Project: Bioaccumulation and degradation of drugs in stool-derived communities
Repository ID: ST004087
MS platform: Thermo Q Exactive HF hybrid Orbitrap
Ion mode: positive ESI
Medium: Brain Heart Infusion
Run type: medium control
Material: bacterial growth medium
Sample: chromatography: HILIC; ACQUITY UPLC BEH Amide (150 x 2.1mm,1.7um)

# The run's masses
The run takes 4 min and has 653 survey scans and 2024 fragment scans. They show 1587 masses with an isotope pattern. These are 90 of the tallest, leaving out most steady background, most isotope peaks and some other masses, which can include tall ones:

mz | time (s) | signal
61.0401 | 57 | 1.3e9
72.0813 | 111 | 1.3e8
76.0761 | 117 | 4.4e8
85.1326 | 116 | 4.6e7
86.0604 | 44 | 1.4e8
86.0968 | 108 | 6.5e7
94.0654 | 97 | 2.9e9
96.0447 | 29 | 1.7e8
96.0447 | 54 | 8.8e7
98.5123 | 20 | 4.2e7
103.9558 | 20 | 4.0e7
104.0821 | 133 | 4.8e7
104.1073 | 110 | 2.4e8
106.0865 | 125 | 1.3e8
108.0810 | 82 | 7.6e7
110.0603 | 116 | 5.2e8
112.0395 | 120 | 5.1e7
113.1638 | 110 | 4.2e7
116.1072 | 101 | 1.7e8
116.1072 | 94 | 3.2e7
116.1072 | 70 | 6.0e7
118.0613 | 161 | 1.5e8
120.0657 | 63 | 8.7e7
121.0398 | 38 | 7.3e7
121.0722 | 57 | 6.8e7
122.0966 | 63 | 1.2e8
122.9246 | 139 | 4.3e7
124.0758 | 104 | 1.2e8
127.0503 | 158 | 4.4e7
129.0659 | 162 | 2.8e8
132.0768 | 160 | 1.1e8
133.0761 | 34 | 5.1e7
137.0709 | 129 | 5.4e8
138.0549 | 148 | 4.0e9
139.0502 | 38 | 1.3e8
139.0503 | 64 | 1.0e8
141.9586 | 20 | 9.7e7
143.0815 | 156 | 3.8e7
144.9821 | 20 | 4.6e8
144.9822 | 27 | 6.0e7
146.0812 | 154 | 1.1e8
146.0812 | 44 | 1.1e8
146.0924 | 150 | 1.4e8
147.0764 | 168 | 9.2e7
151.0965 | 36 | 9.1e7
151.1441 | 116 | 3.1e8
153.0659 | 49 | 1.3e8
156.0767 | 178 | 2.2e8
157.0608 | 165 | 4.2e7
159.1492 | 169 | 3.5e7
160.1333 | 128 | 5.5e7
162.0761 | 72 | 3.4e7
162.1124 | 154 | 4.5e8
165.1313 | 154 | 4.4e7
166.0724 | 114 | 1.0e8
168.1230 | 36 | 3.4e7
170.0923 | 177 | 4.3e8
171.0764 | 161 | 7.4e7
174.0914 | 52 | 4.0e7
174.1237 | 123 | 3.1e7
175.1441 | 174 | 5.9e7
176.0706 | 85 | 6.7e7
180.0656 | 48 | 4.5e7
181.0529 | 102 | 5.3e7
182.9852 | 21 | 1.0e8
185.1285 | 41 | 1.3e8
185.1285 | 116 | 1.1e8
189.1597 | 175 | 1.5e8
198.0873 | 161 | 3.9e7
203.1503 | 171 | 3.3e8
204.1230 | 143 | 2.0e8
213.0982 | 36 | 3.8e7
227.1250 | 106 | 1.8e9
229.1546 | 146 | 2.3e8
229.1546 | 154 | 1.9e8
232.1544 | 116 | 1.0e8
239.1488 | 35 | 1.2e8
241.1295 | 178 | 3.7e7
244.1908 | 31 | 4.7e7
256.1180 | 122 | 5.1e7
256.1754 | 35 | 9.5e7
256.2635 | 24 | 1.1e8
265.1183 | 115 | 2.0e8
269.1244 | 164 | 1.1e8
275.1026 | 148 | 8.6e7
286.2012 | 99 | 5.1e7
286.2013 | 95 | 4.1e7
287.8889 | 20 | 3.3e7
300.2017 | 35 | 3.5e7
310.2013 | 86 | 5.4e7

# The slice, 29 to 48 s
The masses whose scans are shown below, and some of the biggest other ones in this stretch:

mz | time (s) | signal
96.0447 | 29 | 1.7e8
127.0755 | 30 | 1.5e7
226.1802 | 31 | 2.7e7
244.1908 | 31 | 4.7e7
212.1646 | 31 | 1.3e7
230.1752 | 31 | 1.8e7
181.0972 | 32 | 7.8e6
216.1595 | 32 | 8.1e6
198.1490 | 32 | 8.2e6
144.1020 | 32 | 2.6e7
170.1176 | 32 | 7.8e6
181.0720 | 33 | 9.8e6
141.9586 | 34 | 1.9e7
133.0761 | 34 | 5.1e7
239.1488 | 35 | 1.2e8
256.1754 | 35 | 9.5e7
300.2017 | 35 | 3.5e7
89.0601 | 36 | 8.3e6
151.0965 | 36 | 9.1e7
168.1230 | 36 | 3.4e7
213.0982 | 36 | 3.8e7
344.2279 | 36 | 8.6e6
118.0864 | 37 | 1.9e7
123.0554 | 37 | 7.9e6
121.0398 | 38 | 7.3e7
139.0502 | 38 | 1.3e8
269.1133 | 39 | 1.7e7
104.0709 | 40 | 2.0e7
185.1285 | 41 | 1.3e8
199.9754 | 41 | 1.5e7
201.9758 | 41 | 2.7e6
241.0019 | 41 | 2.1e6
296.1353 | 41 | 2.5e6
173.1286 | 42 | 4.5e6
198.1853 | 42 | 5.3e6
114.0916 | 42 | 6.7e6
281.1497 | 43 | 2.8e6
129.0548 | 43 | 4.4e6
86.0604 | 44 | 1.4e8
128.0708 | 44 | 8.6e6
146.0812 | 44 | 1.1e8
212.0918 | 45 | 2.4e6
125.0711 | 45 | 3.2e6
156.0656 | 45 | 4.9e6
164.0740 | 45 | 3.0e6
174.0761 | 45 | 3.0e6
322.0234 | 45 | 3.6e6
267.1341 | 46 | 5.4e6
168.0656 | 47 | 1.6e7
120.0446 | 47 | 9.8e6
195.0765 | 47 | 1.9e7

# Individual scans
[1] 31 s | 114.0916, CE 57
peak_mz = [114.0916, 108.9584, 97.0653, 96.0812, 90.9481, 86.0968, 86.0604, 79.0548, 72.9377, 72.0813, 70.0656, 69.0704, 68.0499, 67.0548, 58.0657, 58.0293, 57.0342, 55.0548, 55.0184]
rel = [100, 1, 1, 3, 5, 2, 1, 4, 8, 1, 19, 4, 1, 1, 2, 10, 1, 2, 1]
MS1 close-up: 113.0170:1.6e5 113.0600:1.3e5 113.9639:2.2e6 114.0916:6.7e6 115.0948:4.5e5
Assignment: Likely formula C6H11NO ([M+H]+, ion C6H12NO+). Confidence 0.80.
Peak formulas, by exact mass:
- 55.0548: C4H7+ (C2H5NO lost)
- 58.0293: C2H4NO+ (C4H8 lost)
- 58.0657: C3H8N+ (C3H4O lost)
- 67.0548: C5H7+ (CH5NO lost)
- 68.0499: C4H6N+ (C2H6O lost)
- 69.0704: C5H9+ (CH3NO lost)
- 70.0656: C4H8N+ (C2H4O lost)
- 72.0813: C4H10N+ (C2H2O lost)
- 79.0548: C6H7+ (H2O + NH3 lost)
- 86.0968: C5H12N+ (CO lost)
- 96.0812: C6H10N+ (H2O lost)
- 114.0916: C6H12NO+ precursor

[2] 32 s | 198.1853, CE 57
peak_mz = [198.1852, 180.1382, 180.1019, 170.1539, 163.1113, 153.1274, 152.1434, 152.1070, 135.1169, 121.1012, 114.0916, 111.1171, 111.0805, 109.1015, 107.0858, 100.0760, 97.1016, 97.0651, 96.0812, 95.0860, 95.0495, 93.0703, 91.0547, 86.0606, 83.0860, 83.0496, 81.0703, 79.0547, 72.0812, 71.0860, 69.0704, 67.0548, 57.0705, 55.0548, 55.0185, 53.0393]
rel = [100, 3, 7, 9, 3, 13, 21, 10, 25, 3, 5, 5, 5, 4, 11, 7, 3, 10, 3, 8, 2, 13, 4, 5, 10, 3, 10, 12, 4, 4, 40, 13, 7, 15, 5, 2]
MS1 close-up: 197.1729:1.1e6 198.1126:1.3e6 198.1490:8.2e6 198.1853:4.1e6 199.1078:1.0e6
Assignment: The ion is C12H24NO+. Confidence 1.00.
Peak formulas, by exact mass:
- 53.0393: C4H5+ (C8H19NO lost)
- 55.0185: C3H3O+ (C9H21N lost)
- 55.0548: C4H7+ (C8H17NO lost)
- 57.0705: C4H9+ (C8H15NO lost)
- 67.0548: C5H7+ (C7H17NO lost)
- 69.0704: C5H9+ (C7H15NO lost)
- 71.0860: C5H11+ (C7H13NO lost)
- 72.0812: C4H10N+ (C8H14O lost)
- 79.0547: C6H7+
- 81.0703: C6H9+ (C6H15NO lost)
- 83.0496: C5H7O+ (C7H17N lost)
- 83.0860: C6H11+ (C6H13NO lost)
- 86.0606: C4H8NO+ (C8H16 lost)
- 91.0547: C7H7+
- 93.0703: C7H9+
- 95.0495: C6H7O+
- 95.0860: C7H11+ (C5H13NO lost)
- 96.0812: C6H10N+ (C6H14O lost)
- 97.0651: C6H9O+ (C6H15N lost)
- 97.1016: C7H13+ (C5H11NO lost)
- 100.0760: C5H10NO+ (C7H14 lost)
- 107.0858: C8H11+
- 109.1015: C8H13+ (C4H11NO lost)
- 111.0805: C7H11O+ (C5H13N lost)
- 111.1171: C8H15+ (C4H9NO lost)
- 114.0916: C6H12NO+ (C6H12 lost)
- 121.1012: C9H13+
- 135.1169: C10H15+
- 152.1434: C10H18N+ (C2H6O lost)
- 153.1274: C10H17O+ (C2H7N lost)
- 170.1539: C10H20NO+ (C2H4 lost)
- 198.1852: C12H24NO+ precursor

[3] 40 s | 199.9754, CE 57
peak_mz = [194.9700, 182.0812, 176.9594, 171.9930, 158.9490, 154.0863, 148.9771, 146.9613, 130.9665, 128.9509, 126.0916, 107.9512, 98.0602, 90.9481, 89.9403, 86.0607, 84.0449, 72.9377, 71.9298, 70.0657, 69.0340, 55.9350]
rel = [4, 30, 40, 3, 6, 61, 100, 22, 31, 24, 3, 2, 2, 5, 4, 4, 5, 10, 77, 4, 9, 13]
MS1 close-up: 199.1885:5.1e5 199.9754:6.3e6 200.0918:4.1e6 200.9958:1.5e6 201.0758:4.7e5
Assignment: Reads as inorganic or metal-containing ion. Confidence 0.80.

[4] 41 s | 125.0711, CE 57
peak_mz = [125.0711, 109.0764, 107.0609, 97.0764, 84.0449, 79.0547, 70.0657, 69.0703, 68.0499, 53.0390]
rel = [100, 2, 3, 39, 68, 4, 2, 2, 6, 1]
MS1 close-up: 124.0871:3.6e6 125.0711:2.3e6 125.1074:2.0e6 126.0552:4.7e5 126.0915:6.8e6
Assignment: The ion is C6H9N2O+. Confidence 1.00.
Peak formulas, by exact mass:
- 68.0499: C4H6N+ (C2H3NO lost)
- 84.0449: C4H6NO+ (C2H3N lost)
- 97.0764: C5H9N2+ (CO lost)
- 107.0609: C6H7N2+ (H2O lost)
- 125.0711: C6H9N2O+ precursor

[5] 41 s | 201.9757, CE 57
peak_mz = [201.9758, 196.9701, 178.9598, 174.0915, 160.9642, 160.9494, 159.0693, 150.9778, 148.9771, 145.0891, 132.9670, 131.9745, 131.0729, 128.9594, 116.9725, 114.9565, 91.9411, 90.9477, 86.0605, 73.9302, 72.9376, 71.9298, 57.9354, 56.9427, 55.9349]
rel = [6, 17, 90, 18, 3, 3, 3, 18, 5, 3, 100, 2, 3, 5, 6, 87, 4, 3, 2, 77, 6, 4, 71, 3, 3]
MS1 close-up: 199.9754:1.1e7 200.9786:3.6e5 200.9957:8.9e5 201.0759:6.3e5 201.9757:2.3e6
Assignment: Reads as inorganic or metal-containing ion. Confidence 0.80.

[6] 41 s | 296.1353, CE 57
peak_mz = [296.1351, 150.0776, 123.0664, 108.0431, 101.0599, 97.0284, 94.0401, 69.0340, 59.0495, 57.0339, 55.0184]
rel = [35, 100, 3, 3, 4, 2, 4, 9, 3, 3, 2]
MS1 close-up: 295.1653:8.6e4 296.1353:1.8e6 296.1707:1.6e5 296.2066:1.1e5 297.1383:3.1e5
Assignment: Likely formula C12H17N5O4 ([M+H]+, ion C12H18N5O4+). Confidence 0.84.
Peak formulas, by exact mass:
- 69.0340: C4H5O+
- 150.0776: C6H8N5+ (C6H10O4 lost)
- 296.1351: C12H18N5O4+ precursor
Chance of each structure:
- N(6),2'-O-dimethyladenosine, CNc1ncnc2c1ncn2C1OC(CO)C(O)C1OC as [M+H]+ 13%
- CNc1ncnc2c1ncn2C1OC(CO)C(OC)C1O as [M+H]+ 7%
- COC1C(O)C(CO)OC1[n+]1cn(C)c2c(N)ncnc21 as [M]+ 3%
- none of these 77%

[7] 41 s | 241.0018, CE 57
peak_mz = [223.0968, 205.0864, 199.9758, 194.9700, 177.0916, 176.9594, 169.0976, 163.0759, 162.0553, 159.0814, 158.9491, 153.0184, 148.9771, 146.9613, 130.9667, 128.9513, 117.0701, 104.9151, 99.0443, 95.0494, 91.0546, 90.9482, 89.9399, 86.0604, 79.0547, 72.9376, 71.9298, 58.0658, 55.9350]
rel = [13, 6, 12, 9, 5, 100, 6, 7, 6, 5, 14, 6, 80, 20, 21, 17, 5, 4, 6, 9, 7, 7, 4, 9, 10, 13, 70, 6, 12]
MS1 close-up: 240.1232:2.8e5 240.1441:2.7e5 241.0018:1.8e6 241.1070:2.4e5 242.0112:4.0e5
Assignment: Reads as inorganic or metal-containing ion. Confidence 0.80.

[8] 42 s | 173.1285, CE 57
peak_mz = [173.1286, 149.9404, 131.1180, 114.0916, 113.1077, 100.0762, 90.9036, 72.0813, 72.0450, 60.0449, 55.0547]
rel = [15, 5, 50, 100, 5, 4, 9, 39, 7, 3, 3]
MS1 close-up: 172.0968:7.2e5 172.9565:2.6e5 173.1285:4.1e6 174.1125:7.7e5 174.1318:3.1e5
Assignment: N-(4-acetamidobutyl)acetamide, C8H16N2O2, [M+H]+, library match (level 2). SMILES C(C)(=O)NCCCCNC(C)=O.
Peak formulas, by exact mass:
- 72.0450: C3H6NO+ (C5H11NO lost)
- 72.0813: C4H10N+ (C4H7NO2 lost)
- 113.1077: C6H13N2+ (C2H4O2 lost)
- 114.0916: C6H12NO+ (C2H5NO lost)
- 131.1180: C6H15N2O+ (C2H2O lost)
- 173.1286: C8H17N2O2+ precursor

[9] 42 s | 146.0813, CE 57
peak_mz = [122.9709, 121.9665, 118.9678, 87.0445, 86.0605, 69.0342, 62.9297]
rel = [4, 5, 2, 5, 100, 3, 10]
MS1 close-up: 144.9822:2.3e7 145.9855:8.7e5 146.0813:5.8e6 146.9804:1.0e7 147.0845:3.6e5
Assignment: Likely 4-acetamidobutanoate, CC(=O)NCCCC(=O)O (C6H11NO3, [M+H]+). Confidence 0.76.
Peak formulas, by exact mass:
- 86.0605: C4H8NO+ (C2H4O2 lost)
- 87.0445: C4H7O2+ (C2H5NO lost)
Chance of each structure for C6H11NO3 [M+H]+:
- 4-acetamidobutanoate, CC(=O)NCCCC(=O)O 76%
- none of these 24%

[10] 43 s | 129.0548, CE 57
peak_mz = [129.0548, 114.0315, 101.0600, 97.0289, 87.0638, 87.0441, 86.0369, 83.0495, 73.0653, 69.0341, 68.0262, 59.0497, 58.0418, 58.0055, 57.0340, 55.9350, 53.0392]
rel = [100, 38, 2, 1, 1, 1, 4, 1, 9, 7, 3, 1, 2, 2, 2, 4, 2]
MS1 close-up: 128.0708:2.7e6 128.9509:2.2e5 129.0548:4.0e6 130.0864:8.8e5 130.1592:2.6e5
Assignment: The ion is C6H9O3+. Confidence 0.97.
Peak formulas, by exact mass:
- 53.0392: C4H5+ (C2H4O3 lost)
- 57.0340: C3H5O+ (C3H4O2 lost)
- 69.0341: C4H5O+ (C2H4O2 lost)
- 73.0653: C4H9O+ (C2O2 lost)
- 101.0600: C5H9O2+ (CO lost)
- 129.0548: C6H9O3+ precursor

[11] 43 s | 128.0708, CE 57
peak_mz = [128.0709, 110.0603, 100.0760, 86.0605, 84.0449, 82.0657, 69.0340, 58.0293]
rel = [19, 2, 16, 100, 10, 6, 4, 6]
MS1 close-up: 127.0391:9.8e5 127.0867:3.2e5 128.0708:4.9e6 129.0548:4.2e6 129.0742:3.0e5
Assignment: The ion is C6H10NO2+. Another ion of the same compound would help confirm this. Confidence 0.98.
Peak formulas, by exact mass:
- 58.0293: C2H4NO+ (C4H6O lost)
- 82.0657: C5H8N+ (CH2O2 lost)
- 84.0449: C4H6NO+ (C2H4O lost)
- 86.0605: C4H8NO+ (C2H2O lost)
- 100.0760: C5H10NO+ (CO lost)
- 128.0709: C6H10NO2+ precursor

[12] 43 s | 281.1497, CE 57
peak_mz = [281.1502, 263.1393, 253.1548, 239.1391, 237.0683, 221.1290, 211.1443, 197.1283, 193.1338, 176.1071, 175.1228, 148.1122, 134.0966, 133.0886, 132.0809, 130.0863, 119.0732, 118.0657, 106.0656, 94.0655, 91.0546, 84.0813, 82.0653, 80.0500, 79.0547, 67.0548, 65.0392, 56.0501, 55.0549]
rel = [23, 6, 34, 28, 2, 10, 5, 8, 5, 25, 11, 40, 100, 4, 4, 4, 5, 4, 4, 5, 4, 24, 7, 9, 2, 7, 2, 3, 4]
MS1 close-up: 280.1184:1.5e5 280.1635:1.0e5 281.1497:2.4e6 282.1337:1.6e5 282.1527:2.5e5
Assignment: Likely formula C14H20N2O4 ([M+H]+, ion C14H21N2O4+). Confidence 0.70.
Peak formulas, by exact mass:
- 67.0548: C5H7+
- 80.0500: C5H6N+
- 82.0653: C5H8N+ (C9H13NO4 lost)
- 84.0813: C5H10N+ (C9H11NO4 lost)
- 91.0546: C7H7+ (C7H14N2O4 lost)
- 94.0655: C6H8N+ (C8H13NO4 lost)
- 106.0656: C7H8N+ (C7H13NO4 lost)
- 130.0863: C6H12NO2+ (C8H9NO2 lost)
- 132.0809: C9H10N+ (C5H11NO4 lost)
- 134.0966: C9H12N+ (C5H9NO4 lost)
- 148.1122: C10H14N+ (C4H7NO4 lost)
- 175.1228: C11H15N2+ (C3H6O4 lost)
- 176.1071: C11H14NO+ (C3H7NO3 lost)
- 193.1338: C11H17N2O+ (C3H4O3 lost)
- 197.1283: C10H17N2O2+ (C4H4O2 lost)
- 211.1443: C11H19N2O2+ (C3H2O2 lost)
- 221.1290: C12H17N2O2+ (C2H4O2 lost)
- 239.1391: C12H19N2O3+ (C2H2O lost)
- 253.1548: C13H21N2O3+ (CO lost)
- 263.1393: C14H19N2O3+ (H2O lost)
- 281.1502: C14H21N2O4+ precursor
Chance of each structure for C14H20N2O4 [M+H]+:
- CC(=O)NC(CCCCn1c(C)ccc1C=O)C(=O)O (in silico) 14%
- CC(=O)NC1C=CC(CCC(NC(C)=O)C(=O)O)C=C1 9%
- CC(=O)NC(CCCCn1cccc1C(C)=O)C(=O)O (in silico) 4%
- none of these 73%

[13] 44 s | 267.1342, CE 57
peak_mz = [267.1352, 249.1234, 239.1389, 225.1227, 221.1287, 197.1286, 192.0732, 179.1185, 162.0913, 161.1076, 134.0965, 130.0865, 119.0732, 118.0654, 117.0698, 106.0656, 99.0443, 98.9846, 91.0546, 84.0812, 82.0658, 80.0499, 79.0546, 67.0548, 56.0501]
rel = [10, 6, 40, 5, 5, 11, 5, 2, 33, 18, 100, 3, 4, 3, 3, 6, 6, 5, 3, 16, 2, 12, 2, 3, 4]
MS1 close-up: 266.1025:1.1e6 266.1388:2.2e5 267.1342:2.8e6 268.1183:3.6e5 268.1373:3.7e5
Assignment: Likely formula C13H18N2O4 ([M+H]+, ion C13H19N2O4+). Confidence 0.89.
Peak formulas, by exact mass:
- 56.0501: C3H6N+
- 80.0499: C5H6N+ (C8H13NO4 lost)
- 84.0812: C5H10N+ (C8H9NO4 lost)
- 99.0443: C5H7O2+ (C8H12N2O2 lost)
- 106.0656: C7H8N+ (C6H11NO4 lost)
- 134.0965: C9H12N+ (C4H7NO4 lost)
- 161.1076: C10H13N2+ (C3H6O4 lost)
- 162.0913: C10H12NO+ (C3H7NO3 lost)
- 197.1286: C10H17N2O2+ (C3H2O2 lost)
- 221.1287: C12H17N2O2+ (CH2O2 lost)
- 239.1389: C12H19N2O3+ (CO lost)
- 249.1234: C13H17N2O3+ (H2O lost)
- 267.1352: C13H19N2O4+ precursor
Chance of each structure for C13H18N2O4 [M+H]+:
- CC(=O)NC(CCCCn1cccc1C=O)C(=O)O (in silico) 22%
- none of these 78%

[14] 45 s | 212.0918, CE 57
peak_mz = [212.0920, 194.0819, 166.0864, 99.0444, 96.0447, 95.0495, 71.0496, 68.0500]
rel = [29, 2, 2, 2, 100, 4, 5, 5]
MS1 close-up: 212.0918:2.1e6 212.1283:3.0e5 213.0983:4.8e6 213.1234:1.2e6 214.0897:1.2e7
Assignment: Tentative composition C10H14NO4+. Confidence 0.75.
Peak formulas, by exact mass:
- 68.0500: C4H6N+ (C6H8O4 lost)
- 71.0496: C4H7O+ (C6H7NO3 lost)
- 96.0447: C5H6NO+ (C5H8O3 lost)
- 212.0920: C10H14NO4+ precursor

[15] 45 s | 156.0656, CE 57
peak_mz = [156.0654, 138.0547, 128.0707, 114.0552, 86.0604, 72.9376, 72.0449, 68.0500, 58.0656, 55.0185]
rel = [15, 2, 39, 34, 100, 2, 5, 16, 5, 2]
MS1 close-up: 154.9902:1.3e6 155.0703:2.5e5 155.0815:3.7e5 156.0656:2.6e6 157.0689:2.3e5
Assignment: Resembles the [M+H]+ spectrum of Oxaceprol (CC(=O)N1CC(O)CC1C(=O)O, m/z 174.0761); the precursor differs by -H2O. That gives C7H10NO3+. Suggests water lost: an anhydro form, or an in-source dehydration ion of the same compound. The formula is firmer than the structure.
Peak formulas, by exact mass:
- 58.0656: C3H8N+ (C4H2O3 lost)
- 68.0500: C4H6N+ (C3H4O3 lost)
- 86.0604: C4H8NO+ (C3H2O2 lost)
- 114.0552: C5H8NO2+ (C2H2O lost)
- 128.0707: C6H10NO2+ (CO lost)
- 138.0547: C7H8NO2+ (H2O lost)
- 156.0654: C7H10NO3+ precursor

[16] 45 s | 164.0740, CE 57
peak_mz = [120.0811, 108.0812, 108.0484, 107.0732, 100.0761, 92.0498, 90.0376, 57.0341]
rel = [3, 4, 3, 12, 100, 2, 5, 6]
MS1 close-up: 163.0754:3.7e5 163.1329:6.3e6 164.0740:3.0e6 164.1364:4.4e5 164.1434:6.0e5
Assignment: The ion is C6H14NO2S+. Confidence 0.99.
Peak formulas, by exact mass:
- 57.0341: C3H5O+ (C3H9NOS lost)
- 90.0376: C3H8NS+ (C3H6O2 lost)
- 100.0761: C5H10NO+ (CH4OS lost)

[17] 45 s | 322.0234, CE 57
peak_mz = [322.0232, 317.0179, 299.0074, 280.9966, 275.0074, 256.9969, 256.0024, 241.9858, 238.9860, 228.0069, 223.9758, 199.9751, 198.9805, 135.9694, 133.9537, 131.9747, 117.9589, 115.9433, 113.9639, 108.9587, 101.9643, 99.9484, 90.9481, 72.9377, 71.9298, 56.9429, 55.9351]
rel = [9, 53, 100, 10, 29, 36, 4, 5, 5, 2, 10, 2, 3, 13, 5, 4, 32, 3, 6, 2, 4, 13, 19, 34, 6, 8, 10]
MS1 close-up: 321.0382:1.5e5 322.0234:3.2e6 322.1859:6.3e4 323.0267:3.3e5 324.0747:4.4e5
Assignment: Reads as inorganic or metal-containing ion. Confidence 0.65.

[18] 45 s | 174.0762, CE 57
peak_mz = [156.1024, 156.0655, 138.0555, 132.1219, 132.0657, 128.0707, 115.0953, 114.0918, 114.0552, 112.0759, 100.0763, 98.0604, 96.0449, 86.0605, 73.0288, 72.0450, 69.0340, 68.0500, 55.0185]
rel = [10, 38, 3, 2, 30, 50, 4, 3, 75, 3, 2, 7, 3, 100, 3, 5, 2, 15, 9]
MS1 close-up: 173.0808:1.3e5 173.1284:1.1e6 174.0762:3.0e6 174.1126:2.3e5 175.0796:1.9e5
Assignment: Likely formula C7H11NO4 ([M+H]+, ion C7H12NO4+). Confidence 0.95.
Peak formulas, by exact mass:
- 55.0185: C3H3O+ (C4H9NO3 lost)
- 68.0500: C4H6N+ (C3H6O4 lost)
- 72.0450: C3H6NO+ (C4H6O3 lost)
- 86.0605: C4H8NO+ (C3H4O3 lost)
- 98.0604: C5H8NO+ (C2H4O3 lost)
- 114.0552: C5H8NO2+ (C2H4O2 lost)
- 128.0707: C6H10NO2+ (CH2O2 lost)
- 132.0657: C5H10NO3+ (C2H2O lost)
- 156.0655: C7H10NO3+ (H2O lost)

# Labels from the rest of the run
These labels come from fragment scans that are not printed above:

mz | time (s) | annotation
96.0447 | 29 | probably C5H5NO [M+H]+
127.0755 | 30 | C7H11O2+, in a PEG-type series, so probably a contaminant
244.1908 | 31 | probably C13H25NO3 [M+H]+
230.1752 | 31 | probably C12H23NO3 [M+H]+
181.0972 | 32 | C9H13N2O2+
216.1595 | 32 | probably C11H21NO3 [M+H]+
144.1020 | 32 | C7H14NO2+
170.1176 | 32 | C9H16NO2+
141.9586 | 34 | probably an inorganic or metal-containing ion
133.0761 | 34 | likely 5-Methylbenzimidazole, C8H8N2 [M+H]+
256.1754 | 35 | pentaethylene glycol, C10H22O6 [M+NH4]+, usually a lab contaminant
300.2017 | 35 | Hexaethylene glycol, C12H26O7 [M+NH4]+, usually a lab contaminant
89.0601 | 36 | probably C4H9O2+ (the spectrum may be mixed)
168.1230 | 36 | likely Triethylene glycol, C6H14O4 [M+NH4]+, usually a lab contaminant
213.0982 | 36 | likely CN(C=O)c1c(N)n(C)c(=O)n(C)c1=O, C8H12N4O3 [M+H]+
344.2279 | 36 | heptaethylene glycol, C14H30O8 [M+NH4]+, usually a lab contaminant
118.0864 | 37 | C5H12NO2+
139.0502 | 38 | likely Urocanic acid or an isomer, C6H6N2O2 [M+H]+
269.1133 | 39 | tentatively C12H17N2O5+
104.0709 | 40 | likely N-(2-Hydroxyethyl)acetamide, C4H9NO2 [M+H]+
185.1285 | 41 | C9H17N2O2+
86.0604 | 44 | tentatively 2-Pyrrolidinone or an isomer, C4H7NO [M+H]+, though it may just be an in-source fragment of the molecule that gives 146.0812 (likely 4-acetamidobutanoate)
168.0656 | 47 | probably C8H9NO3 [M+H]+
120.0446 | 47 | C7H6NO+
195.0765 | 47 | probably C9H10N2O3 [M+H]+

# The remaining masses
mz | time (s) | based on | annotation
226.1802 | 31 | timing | probably [M+H-H2O]+ of the molecule that gives 244.1908 (C13H25NO3)
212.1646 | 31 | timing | probably [M+H-H2O]+ of the molecule that gives 230.1752 (C12H23NO3)
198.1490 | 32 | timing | probably [M+H-H2O]+ of the molecule that gives 216.1595 (C11H21NO3)
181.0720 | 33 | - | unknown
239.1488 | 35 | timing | probably [M+H]+ of the molecule that gives 256.1754 (pentaethylene glycol), usually a lab contaminant
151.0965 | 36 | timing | probably [M+H]+ of the molecule that gives 168.1230 (likely Triethylene glycol), usually a lab contaminant
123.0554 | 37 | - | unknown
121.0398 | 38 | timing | probably [M+H-H2O]+ of the molecule that gives 139.0502 (likely Urocanic acid or an isomer)
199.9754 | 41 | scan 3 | probably an inorganic or metal-containing ion
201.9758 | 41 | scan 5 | probably an inorganic or metal-containing ion
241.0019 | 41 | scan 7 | probably an inorganic or metal-containing ion
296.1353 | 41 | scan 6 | probably C12H17N5O4 [M+H]+
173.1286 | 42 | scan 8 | putatively N-(4-acetamidobutyl)acetamide, C8H16N2O2 [M+H]+
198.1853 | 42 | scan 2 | C12H24NO+
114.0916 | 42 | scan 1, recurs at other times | probably C6H11NO [M+H]+ (perhaps background, or a peak's tail)
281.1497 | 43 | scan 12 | probably C14H20N2O4 [M+H]+
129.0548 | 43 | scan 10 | C6H9O3+
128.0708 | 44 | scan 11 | probably C6H10NO2+
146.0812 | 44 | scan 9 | likely 4-acetamidobutanoate, C6H11NO3 [M+H]+
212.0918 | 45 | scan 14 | tentatively C10H14NO4+
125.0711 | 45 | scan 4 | C6H9N2O+
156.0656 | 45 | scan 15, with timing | probably [M+H-H2O]+ of the molecule that gives 174.0761 (C7H11NO4)
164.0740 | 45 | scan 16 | C6H14NO2S+
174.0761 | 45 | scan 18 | probably C7H11NO4 [M+H]+
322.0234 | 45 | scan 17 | probably an inorganic or metal-containing ion
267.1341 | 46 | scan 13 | probably C13H18N2O4 [M+H]+

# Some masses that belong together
- At 31 s, 2 masses probably come from one molecule, C13H25NO3: 244.1908 [M+H]+ and 226.1802 [M+H-H2O]+.
- At 31 s, 2 masses probably come from one molecule, C12H23NO3: 230.1752 [M+H]+ and 212.1646 [M+H-H2O]+.
- At 32 s, 2 masses probably come from one molecule, C11H21NO3: 216.1595 [M+H]+ and 198.1490 [M+H-H2O]+.
- At 35 s, 2 masses probably come from one molecule, pentaethylene glycol (C10H22O6), usually a lab contaminant: 256.1754 [M+NH4]+ and 239.1488 [M+H]+.
- At 36 s, 2 masses probably come from one molecule, likely Triethylene glycol (C6H14O4), usually a lab contaminant: 168.1230 [M+NH4]+ and 151.0965 [M+H]+.
- At 38 s, 2 masses probably come from one molecule, likely Urocanic acid or an isomer (C6H6N2O2): 139.0502 [M+H]+ and 121.0398 [M+H-H2O]+.
- At 45 s, 2 masses probably come from one molecule, C7H11NO4: 174.0761 [M+H]+ and 156.0656 [M+H-H2O]+.